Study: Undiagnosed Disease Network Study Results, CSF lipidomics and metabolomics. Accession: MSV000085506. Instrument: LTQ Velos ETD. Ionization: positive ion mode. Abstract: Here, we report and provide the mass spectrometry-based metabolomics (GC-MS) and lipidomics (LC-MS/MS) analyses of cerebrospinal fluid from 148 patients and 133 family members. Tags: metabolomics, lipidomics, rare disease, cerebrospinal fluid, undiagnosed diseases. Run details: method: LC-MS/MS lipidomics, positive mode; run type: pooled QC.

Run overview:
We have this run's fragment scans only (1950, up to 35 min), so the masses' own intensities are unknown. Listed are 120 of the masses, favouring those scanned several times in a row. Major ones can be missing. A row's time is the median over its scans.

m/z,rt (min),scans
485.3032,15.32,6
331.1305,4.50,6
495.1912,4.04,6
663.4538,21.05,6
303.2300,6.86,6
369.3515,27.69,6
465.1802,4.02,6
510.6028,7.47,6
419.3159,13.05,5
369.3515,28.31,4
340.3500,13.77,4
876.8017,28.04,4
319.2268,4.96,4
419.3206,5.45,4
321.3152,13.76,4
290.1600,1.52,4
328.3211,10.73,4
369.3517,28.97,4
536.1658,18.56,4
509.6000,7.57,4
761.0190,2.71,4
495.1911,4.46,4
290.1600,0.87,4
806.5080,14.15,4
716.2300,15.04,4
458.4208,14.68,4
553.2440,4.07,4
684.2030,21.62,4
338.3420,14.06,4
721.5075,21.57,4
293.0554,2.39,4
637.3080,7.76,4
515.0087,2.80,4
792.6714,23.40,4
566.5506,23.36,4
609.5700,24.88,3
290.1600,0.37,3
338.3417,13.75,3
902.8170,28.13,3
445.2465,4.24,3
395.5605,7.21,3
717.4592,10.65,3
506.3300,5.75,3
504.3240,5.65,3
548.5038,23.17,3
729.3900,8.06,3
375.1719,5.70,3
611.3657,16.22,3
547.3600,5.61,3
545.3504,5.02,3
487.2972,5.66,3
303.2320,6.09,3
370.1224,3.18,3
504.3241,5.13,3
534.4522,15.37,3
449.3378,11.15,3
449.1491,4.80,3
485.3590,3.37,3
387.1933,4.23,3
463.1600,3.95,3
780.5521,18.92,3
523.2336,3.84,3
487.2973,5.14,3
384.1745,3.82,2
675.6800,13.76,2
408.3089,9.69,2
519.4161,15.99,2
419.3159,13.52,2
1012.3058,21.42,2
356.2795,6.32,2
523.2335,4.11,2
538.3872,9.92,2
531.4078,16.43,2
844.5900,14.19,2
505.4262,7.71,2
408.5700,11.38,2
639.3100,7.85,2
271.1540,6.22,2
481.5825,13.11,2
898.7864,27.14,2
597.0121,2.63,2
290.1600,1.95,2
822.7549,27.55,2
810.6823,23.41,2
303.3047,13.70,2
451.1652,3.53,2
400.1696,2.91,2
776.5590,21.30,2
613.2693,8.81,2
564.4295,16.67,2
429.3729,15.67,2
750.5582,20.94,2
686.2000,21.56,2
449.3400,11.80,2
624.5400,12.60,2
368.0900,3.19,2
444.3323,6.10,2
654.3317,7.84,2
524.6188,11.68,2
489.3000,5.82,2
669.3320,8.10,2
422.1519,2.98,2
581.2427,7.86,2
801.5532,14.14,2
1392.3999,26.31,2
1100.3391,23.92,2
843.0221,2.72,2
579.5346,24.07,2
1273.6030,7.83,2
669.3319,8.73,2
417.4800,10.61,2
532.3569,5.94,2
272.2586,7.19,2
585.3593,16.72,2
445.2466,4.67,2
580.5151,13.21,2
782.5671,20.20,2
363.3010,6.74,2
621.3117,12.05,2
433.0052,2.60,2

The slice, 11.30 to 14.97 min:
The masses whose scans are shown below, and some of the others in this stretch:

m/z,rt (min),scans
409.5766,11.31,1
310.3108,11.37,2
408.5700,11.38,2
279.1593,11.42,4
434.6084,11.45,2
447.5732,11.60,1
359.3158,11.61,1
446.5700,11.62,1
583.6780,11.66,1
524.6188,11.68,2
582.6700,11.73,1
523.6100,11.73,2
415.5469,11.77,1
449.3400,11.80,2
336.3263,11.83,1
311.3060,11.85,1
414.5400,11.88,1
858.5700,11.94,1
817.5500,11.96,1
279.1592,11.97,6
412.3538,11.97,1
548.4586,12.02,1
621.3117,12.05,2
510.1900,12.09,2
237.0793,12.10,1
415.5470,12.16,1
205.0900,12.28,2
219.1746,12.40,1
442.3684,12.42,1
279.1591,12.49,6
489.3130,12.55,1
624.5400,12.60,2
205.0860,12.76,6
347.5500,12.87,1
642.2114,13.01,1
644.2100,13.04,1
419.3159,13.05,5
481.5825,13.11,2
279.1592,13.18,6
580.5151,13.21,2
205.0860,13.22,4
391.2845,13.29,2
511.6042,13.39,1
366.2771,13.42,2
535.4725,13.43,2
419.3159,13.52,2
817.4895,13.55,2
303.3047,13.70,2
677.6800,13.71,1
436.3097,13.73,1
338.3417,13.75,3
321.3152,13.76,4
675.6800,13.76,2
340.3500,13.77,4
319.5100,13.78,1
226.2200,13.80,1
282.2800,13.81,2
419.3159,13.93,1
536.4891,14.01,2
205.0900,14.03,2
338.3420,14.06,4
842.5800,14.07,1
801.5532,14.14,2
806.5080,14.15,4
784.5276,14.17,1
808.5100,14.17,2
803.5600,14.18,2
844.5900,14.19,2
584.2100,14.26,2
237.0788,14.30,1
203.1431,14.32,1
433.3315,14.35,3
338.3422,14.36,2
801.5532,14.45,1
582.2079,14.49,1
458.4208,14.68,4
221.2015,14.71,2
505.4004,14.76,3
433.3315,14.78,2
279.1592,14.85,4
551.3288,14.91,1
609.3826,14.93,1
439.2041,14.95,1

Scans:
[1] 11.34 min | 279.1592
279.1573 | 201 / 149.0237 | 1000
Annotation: [M+H]+ of C16H22O4; a weak lead is Dibutyl phthalate, CCCCOC(=O)c1ccccc1C(=O)OCCCC or something close to it. Class: Benzene and substituted derivatives.
Peaks:
- 149.0237 = C8H5O3+
- 279.1573 = C16H23O4+ (precursor)

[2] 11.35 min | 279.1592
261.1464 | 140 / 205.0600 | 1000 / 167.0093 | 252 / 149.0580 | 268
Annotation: Composition C16H23O4+; not identified further. This scan alone may not settle the call. Much of the strong signal is not assigned to this ion.

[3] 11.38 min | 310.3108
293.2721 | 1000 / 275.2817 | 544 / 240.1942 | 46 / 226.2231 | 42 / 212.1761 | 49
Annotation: Ion formula probably C20H40NO+.

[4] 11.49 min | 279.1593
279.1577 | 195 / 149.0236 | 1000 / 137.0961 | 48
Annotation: [M+H]+ of C16H22O4; a weak lead is Dibutyl phthalate, CCCCOC(=O)c1ccccc1C(=O)OCCCC or something close to it. Class: Benzene and substituted derivatives.
Peaks:
- 137.0961 = C9H13O+
- 149.0236 = C8H5O3+
- 279.1577 = C16H23O4+ (precursor)

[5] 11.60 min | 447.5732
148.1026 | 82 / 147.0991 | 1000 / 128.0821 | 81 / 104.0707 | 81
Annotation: By mass alone: 128.0821 C5H10N3O+, 104.0707 C4H10NO2+. Formula: undetermined. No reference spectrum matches.

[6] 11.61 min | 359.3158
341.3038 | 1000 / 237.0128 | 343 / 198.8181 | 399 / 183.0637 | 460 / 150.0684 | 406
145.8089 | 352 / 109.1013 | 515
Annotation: Composition C21H43O4+; not identified further.

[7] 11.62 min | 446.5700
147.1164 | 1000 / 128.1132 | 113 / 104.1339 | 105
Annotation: Likely siloxane background ion. This scan alone may not settle the call.

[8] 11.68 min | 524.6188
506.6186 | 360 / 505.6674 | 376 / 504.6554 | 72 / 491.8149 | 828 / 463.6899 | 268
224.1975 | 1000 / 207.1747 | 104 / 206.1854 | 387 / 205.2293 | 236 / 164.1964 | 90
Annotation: Likely inorganic or metal-containing ion. This scan alone may not settle the call.

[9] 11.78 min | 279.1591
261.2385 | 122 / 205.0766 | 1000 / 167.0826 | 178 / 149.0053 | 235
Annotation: Composition C16H23O4+; not identified further. This scan alone may not settle the call. Much of the strong signal is not assigned to this ion.

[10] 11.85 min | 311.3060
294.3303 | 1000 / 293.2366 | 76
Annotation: Ion formula probably C19H39N2O+. Much of the strong signal is not assigned to this ion.

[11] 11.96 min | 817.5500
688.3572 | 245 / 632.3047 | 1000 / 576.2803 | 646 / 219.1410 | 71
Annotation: Ion formula probably C48H73N4O7+. This scan alone may not settle the call. Much of the strong signal is not assigned to this ion.

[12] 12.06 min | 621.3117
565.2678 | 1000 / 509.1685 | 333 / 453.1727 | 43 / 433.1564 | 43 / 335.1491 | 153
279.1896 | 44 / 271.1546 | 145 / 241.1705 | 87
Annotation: Composition C33H51O7P2+; not identified further. This scan alone may not settle the call.

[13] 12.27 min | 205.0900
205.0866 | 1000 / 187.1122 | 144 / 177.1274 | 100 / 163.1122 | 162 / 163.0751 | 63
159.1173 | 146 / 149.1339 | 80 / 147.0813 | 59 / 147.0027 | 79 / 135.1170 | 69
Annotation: Formula: undetermined. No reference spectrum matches.

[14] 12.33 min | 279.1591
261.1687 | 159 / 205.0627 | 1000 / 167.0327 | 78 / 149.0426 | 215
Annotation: Composition C16H23O4+; not identified further. This scan alone may not settle the call. Much of the strong signal is not assigned to this ion.

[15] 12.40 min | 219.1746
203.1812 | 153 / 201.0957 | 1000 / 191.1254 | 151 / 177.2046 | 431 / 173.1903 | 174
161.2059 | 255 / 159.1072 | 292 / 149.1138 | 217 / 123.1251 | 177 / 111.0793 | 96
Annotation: Ion formula probably C15H23O+. This scan alone may not settle the call.

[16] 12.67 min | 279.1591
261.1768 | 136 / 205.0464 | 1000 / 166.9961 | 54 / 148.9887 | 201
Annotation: Composition C16H23O4+; not identified further. This scan alone may not settle the call. Much of the strong signal is not assigned to this ion.

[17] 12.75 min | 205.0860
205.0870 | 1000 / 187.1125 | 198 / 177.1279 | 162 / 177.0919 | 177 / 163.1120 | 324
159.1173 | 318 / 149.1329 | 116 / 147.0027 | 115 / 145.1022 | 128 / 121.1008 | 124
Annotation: Ion formula probably C12H13O3+. This scan alone may not settle the call.

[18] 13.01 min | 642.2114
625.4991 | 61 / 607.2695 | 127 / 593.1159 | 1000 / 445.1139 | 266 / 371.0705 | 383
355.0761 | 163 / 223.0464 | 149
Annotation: Likely siloxane background ion. This scan alone may not settle the call.

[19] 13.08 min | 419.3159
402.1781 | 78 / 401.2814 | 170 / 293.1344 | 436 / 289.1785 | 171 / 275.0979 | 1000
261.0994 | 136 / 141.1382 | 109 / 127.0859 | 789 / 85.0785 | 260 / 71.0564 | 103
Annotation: Composition C26H43O4+; not identified further. This scan alone may not settle the call. Much of the strong signal is not assigned to this ion.

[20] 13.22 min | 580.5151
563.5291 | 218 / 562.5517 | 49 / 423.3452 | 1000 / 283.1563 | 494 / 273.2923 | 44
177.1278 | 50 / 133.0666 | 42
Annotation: Ion formula probably C32H70NO7+. This scan alone may not settle the call. Much of the strong signal is not assigned to this ion.

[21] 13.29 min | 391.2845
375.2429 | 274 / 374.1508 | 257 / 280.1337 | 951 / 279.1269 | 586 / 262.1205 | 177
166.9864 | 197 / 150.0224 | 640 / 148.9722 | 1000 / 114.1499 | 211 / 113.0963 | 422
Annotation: Ion formula probably C24H39O4+. Much of the strong signal is not assigned to this ion.

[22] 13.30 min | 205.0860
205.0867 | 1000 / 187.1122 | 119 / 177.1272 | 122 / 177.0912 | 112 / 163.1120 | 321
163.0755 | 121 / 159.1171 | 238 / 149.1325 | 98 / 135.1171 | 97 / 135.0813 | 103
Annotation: Ion formula probably C12H13O3+. This scan alone may not settle the call.

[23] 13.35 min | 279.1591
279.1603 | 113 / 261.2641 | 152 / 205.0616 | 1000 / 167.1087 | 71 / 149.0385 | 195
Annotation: Composition C16H23O4+; not identified further. This scan alone may not settle the call. Much of the strong signal is not assigned to this ion.

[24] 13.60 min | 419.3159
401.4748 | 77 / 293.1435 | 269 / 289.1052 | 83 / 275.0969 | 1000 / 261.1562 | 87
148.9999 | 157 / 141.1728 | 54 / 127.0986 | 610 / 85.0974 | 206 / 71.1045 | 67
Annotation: Ion formula probably C26H43O4+. This scan alone may not settle the call. Much of the strong signal is not assigned to this ion.

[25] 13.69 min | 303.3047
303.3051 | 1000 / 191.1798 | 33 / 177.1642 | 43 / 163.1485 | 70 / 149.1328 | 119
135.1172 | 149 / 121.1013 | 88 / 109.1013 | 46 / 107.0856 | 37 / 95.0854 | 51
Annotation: Composition C22H39+; not identified further. May be an in-source fragment.
Peaks:
- 95.0854 = C7H11+
- 107.0856 = C8H11+
- 109.1013 = C8H13+
- 121.1013 = C9H13+
- 135.1172 = C10H15+
- 149.1328 = C11H17+
- 163.1485 = C12H19+
- 177.1642 = C13H21+
- 191.1798 = C14H23+
- 303.3051 = C22H39+ (precursor)

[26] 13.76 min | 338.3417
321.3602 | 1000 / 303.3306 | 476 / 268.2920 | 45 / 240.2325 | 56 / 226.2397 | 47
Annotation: Ion formula probably C22H44NO+. This scan alone may not settle the call. Much of the strong signal is not assigned to this ion.

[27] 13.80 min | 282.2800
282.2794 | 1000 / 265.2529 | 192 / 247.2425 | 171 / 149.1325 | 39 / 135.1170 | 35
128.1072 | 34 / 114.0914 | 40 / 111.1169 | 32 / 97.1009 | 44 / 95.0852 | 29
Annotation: A weak lead: FA 18:1 amide, C18H35NO, [M+H]+.
Peaks:
- 95.0852 = C7H11+
- 97.1009 = C7H13+
- 111.1169 = C8H15+
- 114.0914 = C6H12NO+
- 128.1072 = C7H14NO+
- 135.1170 = C10H15+
- 149.1325 = C11H17+
- 247.2425 = C18H31+ (H2O + NH3 lost)
- 265.2529 = C18H33O+ (NH3 lost)
- 282.2794 = C18H36NO+ (precursor)

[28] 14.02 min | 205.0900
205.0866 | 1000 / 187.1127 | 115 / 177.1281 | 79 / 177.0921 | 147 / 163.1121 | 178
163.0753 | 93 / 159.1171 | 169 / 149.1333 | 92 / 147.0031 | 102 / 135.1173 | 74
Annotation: Formula: undetermined. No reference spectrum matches.

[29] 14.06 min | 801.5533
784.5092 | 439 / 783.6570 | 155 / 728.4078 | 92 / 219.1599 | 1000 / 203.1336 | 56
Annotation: Tentatively Irganox 3114, CC(C)(C)c1cc(Cn2c(=O)n(Cc3cc(C(C)(C)C)c(O)c(C(C)(C)C)c3)c(=O)n(Cc3cc(C(C)(C)C)c(O)c(C(C)(C)C)c3)c2=O)cc(C(C)(C)C)c1O (C48H69N3O6, [M+NH4]+). Class: Benzene and substituted derivatives. This scan alone may not settle the call.
Possible structures for C48H69N3O6 [M+NH4]+ (probability):
- Irganox 3114, CC(C)(C)c1cc(Cn2c(=O)n(Cc3cc(C(C)(C)C)c(O)c(C(C)(C)C)c3)c(=O)n(Cc3cc(C(C)(C)C)c(O)c(C(C)(C)C)c3)c2=O)cc(C(C)(C)C)c1O 0.62
- not listed 0.38

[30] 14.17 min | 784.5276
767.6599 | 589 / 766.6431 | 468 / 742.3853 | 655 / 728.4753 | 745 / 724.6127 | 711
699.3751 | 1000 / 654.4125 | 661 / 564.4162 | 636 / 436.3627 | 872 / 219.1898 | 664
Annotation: Ion formula probably C48H70N3O6+. This ion alone may not settle the call.

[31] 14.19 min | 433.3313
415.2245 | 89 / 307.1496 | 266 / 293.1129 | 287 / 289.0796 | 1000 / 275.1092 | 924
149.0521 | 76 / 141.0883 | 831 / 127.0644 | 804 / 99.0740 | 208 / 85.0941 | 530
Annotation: Ion formula probably C27H45O4+. This scan alone may not settle the call. Much of the strong signal is not assigned to this ion.

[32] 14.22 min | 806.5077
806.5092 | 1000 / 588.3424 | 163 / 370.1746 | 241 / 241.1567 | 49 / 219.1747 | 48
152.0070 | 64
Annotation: Elutes with scan 29, and together they fit one molecule, C48H69N3O6, as [M+NH4]+ there and [M+Na]+ here. Going by this scan only: [M+Na]+ of C48H69N3O6; a weak lead is CC(C)Cc1cc(Cn2c(=O)n(Cc3cc(CC(C)C)c(O)c(C(C)(C)C)c3)c(=O)n(Cc3cc(CC(C)C)c(O)c(C(C)(C)C)c3)c2=O)cc(C(C)(C)C)c1O or something close to it. Class: Benzene and substituted derivatives.
Peaks:
- 152.0070 = C3H3N3NaO3+
- 219.1747 = C15H23O+
- 241.1567 = C15H22NaO+
- 370.1746 = C18H25N3NaO4+
- 806.5092 = C48H69N3NaO6+ (precursor)

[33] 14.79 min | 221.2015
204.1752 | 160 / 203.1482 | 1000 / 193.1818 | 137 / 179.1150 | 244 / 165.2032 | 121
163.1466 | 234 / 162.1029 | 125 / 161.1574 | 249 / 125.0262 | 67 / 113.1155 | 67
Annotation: Mass differences fit NH3 to 204.1752. Formula: undetermined. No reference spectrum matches.

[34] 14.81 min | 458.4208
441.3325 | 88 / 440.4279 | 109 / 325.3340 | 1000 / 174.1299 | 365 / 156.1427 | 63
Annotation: Ion formula probably C27H56NO4+. This scan alone may not settle the call.

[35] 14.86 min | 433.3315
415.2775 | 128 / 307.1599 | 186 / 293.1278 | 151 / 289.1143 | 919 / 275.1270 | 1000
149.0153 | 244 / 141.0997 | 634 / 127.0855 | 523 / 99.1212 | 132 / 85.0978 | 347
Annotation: Ion formula probably C27H45O4+. This scan alone may not settle the call. Much of the strong signal is not assigned to this ion.

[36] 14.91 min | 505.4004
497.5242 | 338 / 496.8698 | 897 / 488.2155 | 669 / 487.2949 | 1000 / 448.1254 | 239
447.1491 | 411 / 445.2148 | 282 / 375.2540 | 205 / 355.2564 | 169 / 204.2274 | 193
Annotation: Ion formula probably C30H53N2O4+. This scan alone may not settle the call. Much of the strong signal is not assigned to this ion.

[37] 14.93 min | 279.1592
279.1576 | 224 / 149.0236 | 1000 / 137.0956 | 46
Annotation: [M+H]+ of C16H22O4; a weak lead is Dibutyl phthalate, CCCCOC(=O)c1ccccc1C(=O)OCCCC or something close to it. Class: Benzene and substituted derivatives.
Peaks:
- 137.0956 = C9H13O+
- 149.0236 = C8H5O3+
- 279.1576 = C16H23O4+ (precursor)

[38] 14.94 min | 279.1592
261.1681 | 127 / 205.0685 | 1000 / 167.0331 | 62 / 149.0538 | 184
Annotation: Composition C16H23O4+; not identified further. This scan alone may not settle the call. Much of the strong signal is not assigned to this ion.

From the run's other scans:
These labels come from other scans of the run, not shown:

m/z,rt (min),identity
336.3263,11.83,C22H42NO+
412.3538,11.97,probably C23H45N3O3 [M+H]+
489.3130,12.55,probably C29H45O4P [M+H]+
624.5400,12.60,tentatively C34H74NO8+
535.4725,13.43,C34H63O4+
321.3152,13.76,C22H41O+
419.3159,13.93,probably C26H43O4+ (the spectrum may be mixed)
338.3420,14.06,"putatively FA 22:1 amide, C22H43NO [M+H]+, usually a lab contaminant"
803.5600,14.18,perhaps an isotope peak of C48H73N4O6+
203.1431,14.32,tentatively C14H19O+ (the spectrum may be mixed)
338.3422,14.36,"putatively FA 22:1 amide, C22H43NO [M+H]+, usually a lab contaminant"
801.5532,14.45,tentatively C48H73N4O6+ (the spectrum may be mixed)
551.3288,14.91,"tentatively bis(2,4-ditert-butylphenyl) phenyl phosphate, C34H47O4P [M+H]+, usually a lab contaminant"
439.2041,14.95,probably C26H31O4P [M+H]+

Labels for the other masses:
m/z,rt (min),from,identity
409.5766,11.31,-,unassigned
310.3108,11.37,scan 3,tentatively C20H40NO+
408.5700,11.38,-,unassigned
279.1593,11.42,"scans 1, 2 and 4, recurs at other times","tentatively Dibutyl phthalate or an isomer, C16H22O4 [M+H]+, usually a lab contaminant (perhaps background, or a peak's tail)"
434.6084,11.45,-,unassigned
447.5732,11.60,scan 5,unassigned
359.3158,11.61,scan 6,probably C21H43O4+
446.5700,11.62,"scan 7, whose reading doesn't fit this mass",unassigned
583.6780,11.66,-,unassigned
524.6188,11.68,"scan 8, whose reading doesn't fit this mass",unassigned
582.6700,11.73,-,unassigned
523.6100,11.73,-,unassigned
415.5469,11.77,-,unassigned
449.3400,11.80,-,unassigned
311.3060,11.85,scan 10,tentatively C19H39N2O+ (the spectrum may be mixed)
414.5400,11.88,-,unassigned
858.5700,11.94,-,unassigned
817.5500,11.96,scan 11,tentatively C48H73N4O7+ (the spectrum may be mixed)
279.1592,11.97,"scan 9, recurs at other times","probably C16H23O4+ (the spectrum may be mixed) (perhaps background, or a peak's tail)"
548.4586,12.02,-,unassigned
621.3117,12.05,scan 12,probably C33H51O7P2+
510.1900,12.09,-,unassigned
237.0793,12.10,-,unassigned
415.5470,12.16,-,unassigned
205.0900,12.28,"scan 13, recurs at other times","unassigned (perhaps background, or a peak's tail)"
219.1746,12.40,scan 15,tentatively C15H23O+
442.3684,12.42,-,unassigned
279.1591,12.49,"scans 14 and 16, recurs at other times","probably C16H23O4+ (the spectrum may be mixed) (perhaps background, or a peak's tail)"
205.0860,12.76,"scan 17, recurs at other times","tentatively C12H13O3+ (perhaps background, or a peak's tail)"
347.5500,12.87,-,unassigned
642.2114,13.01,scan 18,probably a siloxane background ion
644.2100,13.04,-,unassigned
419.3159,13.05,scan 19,probably C26H43O4+ (the spectrum may be mixed)
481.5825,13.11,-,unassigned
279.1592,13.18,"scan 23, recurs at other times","probably C16H23O4+ (the spectrum may be mixed) (perhaps background, or a peak's tail)"
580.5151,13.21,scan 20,tentatively C32H70NO7+ (the spectrum may be mixed)
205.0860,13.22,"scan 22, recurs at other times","tentatively C12H13O3+ (perhaps background, or a peak's tail)"
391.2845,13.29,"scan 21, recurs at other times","tentatively C24H39O4+ (the spectrum may be mixed) (perhaps background, or a peak's tail)"
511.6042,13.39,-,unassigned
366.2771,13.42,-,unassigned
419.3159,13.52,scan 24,tentatively C26H43O4+ (the spectrum may be mixed)
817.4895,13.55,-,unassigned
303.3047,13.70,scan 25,C22H39+
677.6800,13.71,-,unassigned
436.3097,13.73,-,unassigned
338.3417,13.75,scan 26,tentatively C22H44NO+ (the spectrum may be mixed)
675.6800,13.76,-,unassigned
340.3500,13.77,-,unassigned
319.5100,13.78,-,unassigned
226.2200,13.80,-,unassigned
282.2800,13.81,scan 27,"tentatively FA 18:1 amide, C18H35NO [M+H]+, usually a lab contaminant"
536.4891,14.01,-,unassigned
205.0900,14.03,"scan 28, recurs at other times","unassigned (perhaps background, or a peak's tail)"
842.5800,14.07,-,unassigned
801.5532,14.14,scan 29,"tentatively Irganox 3114, C48H69N3O6 [M+NH4]+, usually a lab contaminant"
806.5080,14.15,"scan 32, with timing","tentatively CC(C)Cc1cc(Cn2c(=O)n(Cc3cc(CC(C)C)c(O)c(C(C)(C)C)c3)c(=O)n(Cc3cc(CC(C)C)c(O)c(C(C)(C)C)c3)c2=O)cc(C(C)(C)C)c1O or an isomer, C48H69N3O6 [M+Na]+, usually a lab contaminant, though it may just be [M+Na]+ of the molecule that gives 801.5532 (tentatively Irganox 3114), usually a lab contaminant"
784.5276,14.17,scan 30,tentatively C48H70N3O6+
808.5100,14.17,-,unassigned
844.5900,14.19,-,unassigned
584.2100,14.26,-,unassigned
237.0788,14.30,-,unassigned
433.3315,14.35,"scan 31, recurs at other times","tentatively C27H45O4+ (the spectrum may be mixed) (perhaps background, or a peak's tail)"
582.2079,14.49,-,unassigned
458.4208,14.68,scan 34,tentatively C27H56NO4+
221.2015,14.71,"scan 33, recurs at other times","unassigned (perhaps background, or a peak's tail)"
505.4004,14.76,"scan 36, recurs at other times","tentatively C30H53N2O4+ (the spectrum may be mixed) (perhaps background, or a peak's tail)"
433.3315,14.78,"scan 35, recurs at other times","tentatively C27H45O4+ (the spectrum may be mixed) (perhaps background, or a peak's tail)"
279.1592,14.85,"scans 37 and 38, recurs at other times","tentatively Dibutyl phthalate or an isomer, C16H22O4 [M+H]+, usually a lab contaminant (perhaps background, or a peak's tail)"
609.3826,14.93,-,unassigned